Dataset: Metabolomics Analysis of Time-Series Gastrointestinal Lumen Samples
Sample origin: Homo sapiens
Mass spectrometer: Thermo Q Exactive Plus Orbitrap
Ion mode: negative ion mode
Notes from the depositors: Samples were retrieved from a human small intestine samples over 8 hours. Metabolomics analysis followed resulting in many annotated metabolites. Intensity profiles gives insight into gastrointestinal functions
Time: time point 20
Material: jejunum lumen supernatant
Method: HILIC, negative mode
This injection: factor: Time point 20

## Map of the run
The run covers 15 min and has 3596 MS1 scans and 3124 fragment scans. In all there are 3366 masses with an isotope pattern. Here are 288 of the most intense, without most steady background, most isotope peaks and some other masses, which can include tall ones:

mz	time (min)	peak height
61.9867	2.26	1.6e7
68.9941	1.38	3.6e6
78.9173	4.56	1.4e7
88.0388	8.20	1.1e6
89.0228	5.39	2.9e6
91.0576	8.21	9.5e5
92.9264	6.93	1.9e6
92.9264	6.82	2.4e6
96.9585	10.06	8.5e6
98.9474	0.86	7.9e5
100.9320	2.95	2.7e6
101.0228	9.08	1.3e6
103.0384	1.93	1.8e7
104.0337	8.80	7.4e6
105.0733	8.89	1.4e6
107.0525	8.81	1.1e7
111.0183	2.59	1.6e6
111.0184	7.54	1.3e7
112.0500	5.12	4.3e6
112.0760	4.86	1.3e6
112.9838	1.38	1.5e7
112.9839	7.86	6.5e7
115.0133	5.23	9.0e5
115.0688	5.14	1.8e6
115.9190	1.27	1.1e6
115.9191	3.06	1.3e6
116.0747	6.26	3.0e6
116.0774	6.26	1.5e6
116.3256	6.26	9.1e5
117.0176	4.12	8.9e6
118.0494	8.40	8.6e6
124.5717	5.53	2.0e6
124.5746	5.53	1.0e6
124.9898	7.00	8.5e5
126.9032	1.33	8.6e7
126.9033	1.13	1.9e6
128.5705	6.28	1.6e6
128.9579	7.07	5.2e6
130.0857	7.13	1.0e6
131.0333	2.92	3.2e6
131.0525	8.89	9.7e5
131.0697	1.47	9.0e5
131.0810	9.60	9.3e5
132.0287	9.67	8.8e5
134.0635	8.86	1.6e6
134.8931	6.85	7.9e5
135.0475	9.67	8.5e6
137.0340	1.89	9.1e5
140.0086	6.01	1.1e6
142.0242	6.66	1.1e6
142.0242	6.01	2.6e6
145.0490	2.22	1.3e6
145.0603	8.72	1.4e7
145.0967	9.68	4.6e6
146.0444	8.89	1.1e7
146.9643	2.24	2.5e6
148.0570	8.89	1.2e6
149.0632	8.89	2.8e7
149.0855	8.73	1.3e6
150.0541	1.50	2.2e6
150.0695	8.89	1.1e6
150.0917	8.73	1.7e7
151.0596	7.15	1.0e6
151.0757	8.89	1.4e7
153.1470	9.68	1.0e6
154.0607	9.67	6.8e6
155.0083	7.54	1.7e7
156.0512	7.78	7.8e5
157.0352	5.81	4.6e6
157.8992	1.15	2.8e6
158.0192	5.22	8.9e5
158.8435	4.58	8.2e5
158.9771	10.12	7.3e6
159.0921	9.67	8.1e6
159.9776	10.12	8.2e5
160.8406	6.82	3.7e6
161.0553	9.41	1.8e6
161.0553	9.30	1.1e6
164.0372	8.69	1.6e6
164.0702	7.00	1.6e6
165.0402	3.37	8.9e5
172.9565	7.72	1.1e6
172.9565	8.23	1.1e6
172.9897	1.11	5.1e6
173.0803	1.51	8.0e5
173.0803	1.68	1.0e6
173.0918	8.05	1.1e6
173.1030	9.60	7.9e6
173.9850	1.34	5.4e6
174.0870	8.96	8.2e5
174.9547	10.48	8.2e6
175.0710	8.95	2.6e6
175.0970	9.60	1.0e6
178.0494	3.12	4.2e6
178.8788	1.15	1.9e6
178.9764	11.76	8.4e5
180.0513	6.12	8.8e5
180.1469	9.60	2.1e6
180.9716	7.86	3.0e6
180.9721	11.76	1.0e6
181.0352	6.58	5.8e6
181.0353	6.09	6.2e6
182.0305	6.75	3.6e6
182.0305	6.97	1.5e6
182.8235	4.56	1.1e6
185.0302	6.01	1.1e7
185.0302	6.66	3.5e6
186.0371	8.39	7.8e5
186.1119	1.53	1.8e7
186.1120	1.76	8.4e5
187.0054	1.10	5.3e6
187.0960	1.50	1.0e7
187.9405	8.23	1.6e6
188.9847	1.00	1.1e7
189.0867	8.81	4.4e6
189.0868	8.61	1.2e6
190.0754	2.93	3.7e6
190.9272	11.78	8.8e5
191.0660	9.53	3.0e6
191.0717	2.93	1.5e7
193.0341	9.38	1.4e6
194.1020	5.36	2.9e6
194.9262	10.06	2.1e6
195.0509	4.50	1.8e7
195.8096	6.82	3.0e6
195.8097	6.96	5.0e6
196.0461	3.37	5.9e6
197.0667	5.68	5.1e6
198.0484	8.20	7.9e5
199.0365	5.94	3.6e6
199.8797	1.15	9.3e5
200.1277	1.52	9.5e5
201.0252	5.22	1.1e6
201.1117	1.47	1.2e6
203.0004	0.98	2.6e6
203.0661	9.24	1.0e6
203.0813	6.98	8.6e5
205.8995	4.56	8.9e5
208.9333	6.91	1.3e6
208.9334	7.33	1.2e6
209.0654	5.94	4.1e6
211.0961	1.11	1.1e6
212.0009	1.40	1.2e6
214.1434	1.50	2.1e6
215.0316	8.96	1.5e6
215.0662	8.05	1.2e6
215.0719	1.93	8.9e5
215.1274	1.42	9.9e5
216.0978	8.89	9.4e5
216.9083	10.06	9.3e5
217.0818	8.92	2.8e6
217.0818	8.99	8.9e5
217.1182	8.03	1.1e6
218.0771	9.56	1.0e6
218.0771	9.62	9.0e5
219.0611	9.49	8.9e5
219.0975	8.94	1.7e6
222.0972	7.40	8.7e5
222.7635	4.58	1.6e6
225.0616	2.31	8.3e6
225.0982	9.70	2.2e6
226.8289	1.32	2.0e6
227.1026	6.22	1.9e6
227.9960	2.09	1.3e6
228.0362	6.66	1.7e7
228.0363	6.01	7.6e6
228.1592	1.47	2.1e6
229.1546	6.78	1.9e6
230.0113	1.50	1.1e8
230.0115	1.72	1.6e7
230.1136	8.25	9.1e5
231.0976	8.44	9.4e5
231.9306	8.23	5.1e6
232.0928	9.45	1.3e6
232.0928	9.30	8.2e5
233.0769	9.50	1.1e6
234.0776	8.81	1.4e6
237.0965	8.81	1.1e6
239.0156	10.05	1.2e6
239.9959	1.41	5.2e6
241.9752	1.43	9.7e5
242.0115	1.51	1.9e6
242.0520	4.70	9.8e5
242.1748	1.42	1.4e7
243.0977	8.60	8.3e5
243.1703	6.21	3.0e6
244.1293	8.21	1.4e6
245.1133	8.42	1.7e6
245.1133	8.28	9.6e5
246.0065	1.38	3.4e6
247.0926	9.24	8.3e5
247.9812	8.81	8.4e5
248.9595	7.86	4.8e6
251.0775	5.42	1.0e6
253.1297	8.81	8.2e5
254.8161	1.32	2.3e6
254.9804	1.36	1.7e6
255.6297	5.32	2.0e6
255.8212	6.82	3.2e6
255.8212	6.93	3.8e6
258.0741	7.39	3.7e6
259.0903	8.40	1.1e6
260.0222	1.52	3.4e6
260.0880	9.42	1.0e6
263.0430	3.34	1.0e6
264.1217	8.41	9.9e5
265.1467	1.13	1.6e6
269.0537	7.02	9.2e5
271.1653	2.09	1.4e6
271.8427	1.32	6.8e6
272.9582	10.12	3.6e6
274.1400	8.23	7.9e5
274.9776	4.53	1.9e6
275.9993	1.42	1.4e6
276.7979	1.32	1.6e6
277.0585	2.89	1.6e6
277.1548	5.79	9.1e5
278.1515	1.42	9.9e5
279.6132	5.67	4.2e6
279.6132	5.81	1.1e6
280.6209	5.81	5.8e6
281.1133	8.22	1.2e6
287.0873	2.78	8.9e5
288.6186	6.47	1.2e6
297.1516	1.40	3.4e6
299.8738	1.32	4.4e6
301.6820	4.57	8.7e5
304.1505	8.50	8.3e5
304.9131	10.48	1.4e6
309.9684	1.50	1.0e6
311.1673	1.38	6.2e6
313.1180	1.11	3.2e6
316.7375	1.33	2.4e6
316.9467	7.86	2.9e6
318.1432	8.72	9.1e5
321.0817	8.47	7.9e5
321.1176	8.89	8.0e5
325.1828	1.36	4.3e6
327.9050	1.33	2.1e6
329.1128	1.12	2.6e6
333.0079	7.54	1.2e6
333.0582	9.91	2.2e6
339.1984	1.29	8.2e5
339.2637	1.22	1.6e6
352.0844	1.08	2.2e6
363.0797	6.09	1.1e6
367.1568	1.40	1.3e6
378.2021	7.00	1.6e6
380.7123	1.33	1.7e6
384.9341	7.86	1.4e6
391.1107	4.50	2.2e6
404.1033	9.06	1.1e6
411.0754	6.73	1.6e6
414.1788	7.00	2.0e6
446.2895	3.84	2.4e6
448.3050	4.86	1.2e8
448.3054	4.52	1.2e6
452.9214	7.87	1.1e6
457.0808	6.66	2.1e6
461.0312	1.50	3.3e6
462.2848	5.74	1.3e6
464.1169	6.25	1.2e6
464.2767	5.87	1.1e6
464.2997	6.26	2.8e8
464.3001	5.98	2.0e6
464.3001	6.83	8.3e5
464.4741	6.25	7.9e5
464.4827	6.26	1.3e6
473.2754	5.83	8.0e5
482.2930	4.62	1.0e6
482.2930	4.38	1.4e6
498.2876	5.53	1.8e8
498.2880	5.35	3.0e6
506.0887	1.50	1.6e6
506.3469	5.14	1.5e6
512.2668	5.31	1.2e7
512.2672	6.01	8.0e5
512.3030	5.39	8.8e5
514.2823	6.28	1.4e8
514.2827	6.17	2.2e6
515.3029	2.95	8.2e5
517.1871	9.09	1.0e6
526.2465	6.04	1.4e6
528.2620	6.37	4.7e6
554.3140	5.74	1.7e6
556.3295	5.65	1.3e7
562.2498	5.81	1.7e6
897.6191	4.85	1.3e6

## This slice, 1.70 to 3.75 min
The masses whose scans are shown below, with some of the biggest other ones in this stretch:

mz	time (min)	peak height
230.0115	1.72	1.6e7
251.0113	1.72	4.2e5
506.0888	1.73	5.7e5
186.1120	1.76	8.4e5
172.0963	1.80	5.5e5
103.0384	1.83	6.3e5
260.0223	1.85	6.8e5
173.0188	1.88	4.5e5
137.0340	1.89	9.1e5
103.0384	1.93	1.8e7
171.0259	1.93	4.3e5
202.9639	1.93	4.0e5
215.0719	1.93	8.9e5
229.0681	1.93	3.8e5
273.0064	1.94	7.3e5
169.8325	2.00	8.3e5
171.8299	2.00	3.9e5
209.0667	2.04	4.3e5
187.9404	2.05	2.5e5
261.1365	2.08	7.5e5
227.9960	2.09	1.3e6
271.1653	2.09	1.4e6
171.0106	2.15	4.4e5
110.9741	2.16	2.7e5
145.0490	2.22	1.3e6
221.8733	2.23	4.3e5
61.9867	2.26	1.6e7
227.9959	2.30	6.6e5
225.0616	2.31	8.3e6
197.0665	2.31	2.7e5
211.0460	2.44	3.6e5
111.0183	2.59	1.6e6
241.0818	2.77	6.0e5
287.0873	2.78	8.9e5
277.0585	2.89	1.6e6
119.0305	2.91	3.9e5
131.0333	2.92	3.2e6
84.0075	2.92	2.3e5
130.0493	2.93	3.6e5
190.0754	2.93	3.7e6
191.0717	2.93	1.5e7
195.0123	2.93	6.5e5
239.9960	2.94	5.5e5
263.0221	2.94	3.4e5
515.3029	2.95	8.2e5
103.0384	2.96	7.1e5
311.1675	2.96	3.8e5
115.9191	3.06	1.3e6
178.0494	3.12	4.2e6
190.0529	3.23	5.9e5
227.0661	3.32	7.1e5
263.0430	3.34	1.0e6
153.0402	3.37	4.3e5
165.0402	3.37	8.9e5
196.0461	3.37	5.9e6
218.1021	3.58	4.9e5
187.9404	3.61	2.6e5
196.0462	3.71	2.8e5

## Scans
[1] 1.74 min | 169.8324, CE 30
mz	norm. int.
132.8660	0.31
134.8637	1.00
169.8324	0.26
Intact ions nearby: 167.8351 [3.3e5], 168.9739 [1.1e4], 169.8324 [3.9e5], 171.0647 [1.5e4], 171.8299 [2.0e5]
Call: Likely inorganic or metal-containing ion. A better scan would help confirm this.

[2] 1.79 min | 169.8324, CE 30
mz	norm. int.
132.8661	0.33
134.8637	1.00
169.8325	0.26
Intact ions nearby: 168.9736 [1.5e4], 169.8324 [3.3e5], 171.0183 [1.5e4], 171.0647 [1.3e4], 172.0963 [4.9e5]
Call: Likely inorganic or metal-containing ion. A better scan would help confirm this.

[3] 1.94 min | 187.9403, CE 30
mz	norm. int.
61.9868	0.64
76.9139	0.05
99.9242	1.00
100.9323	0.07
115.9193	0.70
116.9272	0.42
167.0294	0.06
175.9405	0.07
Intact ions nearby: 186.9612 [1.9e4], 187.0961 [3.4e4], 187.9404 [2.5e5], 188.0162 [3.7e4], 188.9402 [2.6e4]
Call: Likely inorganic or metal-containing ion.

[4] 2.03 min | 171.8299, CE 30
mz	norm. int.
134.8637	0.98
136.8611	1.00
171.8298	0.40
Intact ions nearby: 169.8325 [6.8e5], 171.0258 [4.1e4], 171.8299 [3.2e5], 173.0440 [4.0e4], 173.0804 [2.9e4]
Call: Likely inorganic or metal-containing ion. A better scan would help confirm this.

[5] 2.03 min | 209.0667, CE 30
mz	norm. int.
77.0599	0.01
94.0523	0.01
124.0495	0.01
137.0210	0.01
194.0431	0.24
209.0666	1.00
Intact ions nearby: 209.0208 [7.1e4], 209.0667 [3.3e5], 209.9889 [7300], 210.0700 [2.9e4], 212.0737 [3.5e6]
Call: Ion formula C8H9N4O3-; adduct and structure open. Likely class: Imidazopyrimidines.
Peak assignments: 124.0495 = C5H6N3O- (C3H3NO2 lost); 209.0666 = C8H9N4O3- (precursor)

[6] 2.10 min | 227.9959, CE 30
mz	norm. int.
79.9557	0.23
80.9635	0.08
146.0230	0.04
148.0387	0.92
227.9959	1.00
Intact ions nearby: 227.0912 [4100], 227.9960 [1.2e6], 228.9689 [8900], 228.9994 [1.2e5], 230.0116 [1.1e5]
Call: C8H6NO5S-; most likely C8H7NO5S as [M-H]-. No structure assigned.
Possible structures for C8H7NO5S [M-H]- (probability): (2-oxo-1,3-dihydroindol-5-yl) hydrogen sulfate, O=C1Cc2cc(OS(=O)(=O)O)ccc2N1: 0.24; (5-hydroxy-1H-indol-6-yl) hydrogen sulfate, O=S(=O)(O)Oc1cc2[nH]ccc2cc1O: 0.06; 5,6-dihydroxyindole-1-sulfonic acid, O=S(=O)(O)n1ccc2cc(O)c(O)cc21: 0.05; other: 0.65
Peak assignments: 80.9635 = HO3S- (C8H5NO2 lost); 148.0387 = C8H6NO2- (SO3 lost); 227.9959 = C8H6NO5S- (precursor)

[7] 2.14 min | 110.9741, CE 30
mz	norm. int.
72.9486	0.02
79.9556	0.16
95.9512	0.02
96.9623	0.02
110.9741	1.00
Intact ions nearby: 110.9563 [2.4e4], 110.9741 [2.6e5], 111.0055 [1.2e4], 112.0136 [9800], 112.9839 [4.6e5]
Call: Likely inorganic or metal-containing ion.

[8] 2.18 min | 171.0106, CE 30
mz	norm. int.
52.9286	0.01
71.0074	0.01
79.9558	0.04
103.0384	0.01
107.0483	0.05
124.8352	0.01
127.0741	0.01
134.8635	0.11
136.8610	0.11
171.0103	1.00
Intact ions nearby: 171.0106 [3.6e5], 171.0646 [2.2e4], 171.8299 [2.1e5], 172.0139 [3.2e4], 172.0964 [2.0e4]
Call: Ion formula probably C7H7O3S-.

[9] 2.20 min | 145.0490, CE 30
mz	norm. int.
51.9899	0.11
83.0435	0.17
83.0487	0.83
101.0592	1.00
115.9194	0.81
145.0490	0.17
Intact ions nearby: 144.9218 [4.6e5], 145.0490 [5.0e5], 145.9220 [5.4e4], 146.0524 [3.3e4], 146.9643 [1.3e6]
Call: Ion formula C6H9O4-; adduct and structure open. Likely class: Fatty Acyls.
Peak assignments: 83.0487 = C5H7O- (CH2O3 lost); 101.0592 = C5H9O2- (CO2 lost); 145.0490 = C6H9O4- (precursor)

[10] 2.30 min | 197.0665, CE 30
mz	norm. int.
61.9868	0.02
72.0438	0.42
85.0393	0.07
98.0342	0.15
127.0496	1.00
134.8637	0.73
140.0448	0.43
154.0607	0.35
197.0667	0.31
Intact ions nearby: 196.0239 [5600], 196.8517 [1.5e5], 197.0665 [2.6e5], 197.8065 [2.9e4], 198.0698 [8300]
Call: Ion formula C7H9N4O3-; adduct and structure open. Likely class: Organonitrogen compounds.
Peak assignments: 72.0438 = C3H6NO- (C4H3N3O2 lost); 85.0393 = C3H5N2O- (C4H4N2O2 lost); 98.0342 = C3H4N3O- (C4H5NO2 lost); 127.0496 = C5H7N2O2- (C2H2N2O lost); 140.0448 = C5H6N3O2- (C2H3NO lost); 154.0607 = C6H8N3O2- (HNCO lost); 197.0667 = C7H9N4O3- (precursor)

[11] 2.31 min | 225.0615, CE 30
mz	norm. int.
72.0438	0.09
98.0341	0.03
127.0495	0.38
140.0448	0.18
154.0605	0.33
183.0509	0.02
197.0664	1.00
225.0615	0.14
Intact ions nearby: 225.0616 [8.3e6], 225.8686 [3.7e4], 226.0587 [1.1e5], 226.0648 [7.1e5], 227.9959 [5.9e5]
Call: Ion formula C8H9N4O4-; adduct and structure open. Likely class: Organonitrogen compounds.
Peak assignments: 72.0438 = C3H6NO- (C5H3N3O3 lost); 127.0495 = C5H7N2O2- (C3H2N2O2 lost); 140.0448 = C5H6N3O2- (C3H3NO2 lost); 154.0605 = C6H8N3O2- (C2HNO2 lost); 197.0664 = C7H9N4O3- (CO lost); 225.0615 = C8H9N4O4- (precursor)

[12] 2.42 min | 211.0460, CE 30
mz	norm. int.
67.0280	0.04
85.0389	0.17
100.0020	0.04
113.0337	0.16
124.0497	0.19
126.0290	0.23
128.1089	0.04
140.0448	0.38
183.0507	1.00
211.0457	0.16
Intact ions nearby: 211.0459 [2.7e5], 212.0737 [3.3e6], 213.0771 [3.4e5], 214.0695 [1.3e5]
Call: C7H7N4O4-; most likely C7H8N4O4 as [M-H]-. No structure assigned.
Peak assignments: 85.0389 = C3H5N2O- (C4H2N2O3 lost); 113.0337 = C4H5N2O2- (C3H2N2O2 lost); 124.0497 = C5H6N3O- (C2HNO3 lost); 126.0290 = C4H4N3O2- (C3H3NO2 lost); 140.0448 = C5H6N3O2- (C2HNO2 lost); 183.0507 = C6H7N4O3- (CO lost); 211.0457 = C7H7N4O4- (precursor)

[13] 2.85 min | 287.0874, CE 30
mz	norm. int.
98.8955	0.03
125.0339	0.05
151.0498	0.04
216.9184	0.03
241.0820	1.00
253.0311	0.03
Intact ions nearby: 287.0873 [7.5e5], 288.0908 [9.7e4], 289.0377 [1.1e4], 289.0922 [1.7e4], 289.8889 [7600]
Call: Ion formula C11H15N2O7-; adduct and structure open. Likely class: Pyrimidine nucleosides.
Peak assignments: 125.0339 = C5H5N2O2- (C6H10O5 lost); 151.0498 = C7H7N2O2- (C4H8O5 lost); 241.0820 = C10H13N2O5- (CH2O2 lost)

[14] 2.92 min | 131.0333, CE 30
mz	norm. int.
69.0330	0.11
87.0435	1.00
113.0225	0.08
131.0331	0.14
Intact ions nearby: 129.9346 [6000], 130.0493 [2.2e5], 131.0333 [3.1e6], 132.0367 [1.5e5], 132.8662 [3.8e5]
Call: Ion formula C5H7O4-; adduct and structure open.
Peak assignments: 69.0330 = C4H5O- (CH2O3 lost); 87.0435 = C4H7O2- (CO2 lost); 113.0225 = C5H5O3- (H2O lost); 131.0331 = C5H7O4- (precursor)

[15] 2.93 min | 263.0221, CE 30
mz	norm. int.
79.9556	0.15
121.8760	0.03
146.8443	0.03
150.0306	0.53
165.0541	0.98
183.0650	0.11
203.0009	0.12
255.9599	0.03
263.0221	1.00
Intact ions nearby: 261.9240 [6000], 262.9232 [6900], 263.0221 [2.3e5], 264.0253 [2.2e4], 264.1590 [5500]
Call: Ion formula C9H11O7S-; adduct and structure open.
Peak assignments: 165.0541 = C9H9O3- (H2O4S lost); 183.0650 = C9H11O4- (SO3 lost); 203.0009 = C7H7O5S- (C2H4O2 lost); 263.0221 = C9H11O7S- (precursor)

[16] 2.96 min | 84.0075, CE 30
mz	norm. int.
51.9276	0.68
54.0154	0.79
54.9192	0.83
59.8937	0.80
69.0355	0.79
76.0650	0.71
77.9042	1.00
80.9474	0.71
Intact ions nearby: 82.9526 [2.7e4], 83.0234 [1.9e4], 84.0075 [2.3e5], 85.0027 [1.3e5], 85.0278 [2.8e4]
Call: Likely inorganic or metal-containing ion.

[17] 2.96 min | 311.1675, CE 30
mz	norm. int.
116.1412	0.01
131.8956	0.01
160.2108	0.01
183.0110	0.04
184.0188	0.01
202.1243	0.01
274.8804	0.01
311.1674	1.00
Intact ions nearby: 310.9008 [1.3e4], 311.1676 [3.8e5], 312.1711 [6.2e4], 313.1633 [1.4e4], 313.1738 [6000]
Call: C17H27O3S-; most likely C17H28O3S as [M-H]-. No structure assigned. Likely class: Benzene and substituted derivatives.
Possible structures for C17H28O3S [M-H]- (probability): 4-undecan-2-ylbenzenesulfonic acid, CCCCCCCCCC(C)c1ccc(S(=O)(=O)O)cc1: 0.08; 4-undecan-3-ylbenzenesulfonic acid, CCCCCCCCC(CC)c1ccc(S(=O)(=O)O)cc1: 0.06; other: 0.86
Peak assignments: 183.0110 = C8H7O3S- (C9H20 lost); 311.1674 = C17H27O3S- (precursor)

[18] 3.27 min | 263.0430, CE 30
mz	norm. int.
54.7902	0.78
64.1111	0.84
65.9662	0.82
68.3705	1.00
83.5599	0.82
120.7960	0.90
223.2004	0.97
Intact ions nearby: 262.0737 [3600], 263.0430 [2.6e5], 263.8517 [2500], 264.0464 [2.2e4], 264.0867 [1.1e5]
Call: Ion formula C9H12ClN2O5-; adduct and structure open. Another ion of the same compound would help confirm this. Much of the strong signal is not assigned to this ion.

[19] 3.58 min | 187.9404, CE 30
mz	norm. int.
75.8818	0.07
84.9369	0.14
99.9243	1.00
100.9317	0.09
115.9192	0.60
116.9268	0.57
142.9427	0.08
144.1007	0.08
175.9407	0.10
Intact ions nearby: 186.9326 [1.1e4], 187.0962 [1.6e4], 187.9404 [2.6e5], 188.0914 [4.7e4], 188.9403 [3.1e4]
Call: Likely inorganic or metal-containing ion.

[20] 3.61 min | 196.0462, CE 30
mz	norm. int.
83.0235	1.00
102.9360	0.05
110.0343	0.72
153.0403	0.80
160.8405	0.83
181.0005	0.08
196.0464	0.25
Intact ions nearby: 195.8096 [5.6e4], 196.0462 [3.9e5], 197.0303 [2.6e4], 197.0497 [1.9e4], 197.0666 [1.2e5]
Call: Mass differences fit HNCO to 153.0403.

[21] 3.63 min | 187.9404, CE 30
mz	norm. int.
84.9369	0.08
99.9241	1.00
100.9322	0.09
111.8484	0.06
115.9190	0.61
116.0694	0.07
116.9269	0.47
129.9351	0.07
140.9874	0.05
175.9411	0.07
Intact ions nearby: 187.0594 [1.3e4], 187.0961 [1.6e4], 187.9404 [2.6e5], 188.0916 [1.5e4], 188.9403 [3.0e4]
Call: Likely inorganic or metal-containing ion.

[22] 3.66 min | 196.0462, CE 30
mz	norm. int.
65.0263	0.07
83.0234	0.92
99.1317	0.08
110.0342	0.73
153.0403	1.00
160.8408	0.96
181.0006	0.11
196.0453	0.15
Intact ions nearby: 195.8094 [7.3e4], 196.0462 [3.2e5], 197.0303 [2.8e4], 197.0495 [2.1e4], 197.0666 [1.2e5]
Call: Mass differences fit HNCO to 153.0403.

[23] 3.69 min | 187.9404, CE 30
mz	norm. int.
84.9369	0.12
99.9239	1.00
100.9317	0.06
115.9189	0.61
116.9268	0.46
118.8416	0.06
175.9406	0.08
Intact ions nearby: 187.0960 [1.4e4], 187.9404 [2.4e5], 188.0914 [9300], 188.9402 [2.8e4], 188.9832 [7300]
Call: Likely inorganic or metal-containing ion.

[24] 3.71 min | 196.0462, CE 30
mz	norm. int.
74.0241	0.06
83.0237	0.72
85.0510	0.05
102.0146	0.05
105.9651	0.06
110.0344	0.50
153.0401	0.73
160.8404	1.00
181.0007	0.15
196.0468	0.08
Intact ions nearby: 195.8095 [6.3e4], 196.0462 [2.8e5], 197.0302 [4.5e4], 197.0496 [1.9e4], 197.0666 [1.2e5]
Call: Mass differences fit HNCO to 153.0401.

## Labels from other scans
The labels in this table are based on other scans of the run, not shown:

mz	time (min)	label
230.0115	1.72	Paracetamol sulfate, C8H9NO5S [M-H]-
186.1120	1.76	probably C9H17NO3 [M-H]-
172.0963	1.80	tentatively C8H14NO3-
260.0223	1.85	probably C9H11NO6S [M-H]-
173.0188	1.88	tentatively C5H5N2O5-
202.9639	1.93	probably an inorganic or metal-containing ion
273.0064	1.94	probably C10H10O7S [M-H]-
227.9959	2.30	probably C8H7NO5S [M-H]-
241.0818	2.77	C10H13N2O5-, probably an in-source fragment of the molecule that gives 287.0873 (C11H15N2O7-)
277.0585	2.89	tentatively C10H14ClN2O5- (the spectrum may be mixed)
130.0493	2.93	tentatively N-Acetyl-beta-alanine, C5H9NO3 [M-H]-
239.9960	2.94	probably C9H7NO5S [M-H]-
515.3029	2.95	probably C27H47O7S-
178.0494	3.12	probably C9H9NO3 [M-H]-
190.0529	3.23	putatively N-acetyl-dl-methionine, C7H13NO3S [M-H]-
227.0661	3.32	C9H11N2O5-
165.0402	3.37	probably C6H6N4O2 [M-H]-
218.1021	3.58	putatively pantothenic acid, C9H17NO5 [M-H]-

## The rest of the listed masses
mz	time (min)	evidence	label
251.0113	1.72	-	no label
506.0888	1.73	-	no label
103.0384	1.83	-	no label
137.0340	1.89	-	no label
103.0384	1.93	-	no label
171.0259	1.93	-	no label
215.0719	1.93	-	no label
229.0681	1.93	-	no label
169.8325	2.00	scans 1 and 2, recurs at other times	probably an inorganic or metal-containing ion (perhaps background, or a peak's tail)
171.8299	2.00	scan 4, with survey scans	probably an isotope peak of 169.8325
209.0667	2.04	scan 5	C8H9N4O3-
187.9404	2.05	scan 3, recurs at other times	probably an inorganic or metal-containing ion (perhaps background, or a peak's tail)
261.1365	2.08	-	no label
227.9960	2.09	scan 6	probably C8H7NO5S [M-H]-
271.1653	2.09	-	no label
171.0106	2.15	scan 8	tentatively C7H7O3S-
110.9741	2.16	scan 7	probably an inorganic or metal-containing ion
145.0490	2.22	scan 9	C6H9O4-
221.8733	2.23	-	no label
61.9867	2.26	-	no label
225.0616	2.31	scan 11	C8H9N4O4-
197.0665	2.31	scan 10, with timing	C7H9N4O3-, probably an in-source fragment of the molecule that gives 225.0616 (C8H9N4O4-)
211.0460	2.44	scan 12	probably C7H8N4O4 [M-H]-
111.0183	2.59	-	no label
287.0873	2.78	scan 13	C11H15N2O7-
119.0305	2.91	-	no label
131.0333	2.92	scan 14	C5H7O4-
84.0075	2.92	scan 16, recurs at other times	probably an inorganic or metal-containing ion (perhaps background, or a peak's tail)
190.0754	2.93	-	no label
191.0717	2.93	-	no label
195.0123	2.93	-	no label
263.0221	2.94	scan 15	C9H11O7S-
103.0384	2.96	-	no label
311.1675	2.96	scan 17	probably C17H28O3S [M-H]-
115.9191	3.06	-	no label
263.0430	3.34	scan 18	probably C9H12ClN2O5- (the spectrum may be mixed)
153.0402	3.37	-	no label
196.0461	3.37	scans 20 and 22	no label
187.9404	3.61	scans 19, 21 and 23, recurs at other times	probably an inorganic or metal-containing ion (perhaps background, or a peak's tail)
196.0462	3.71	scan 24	no label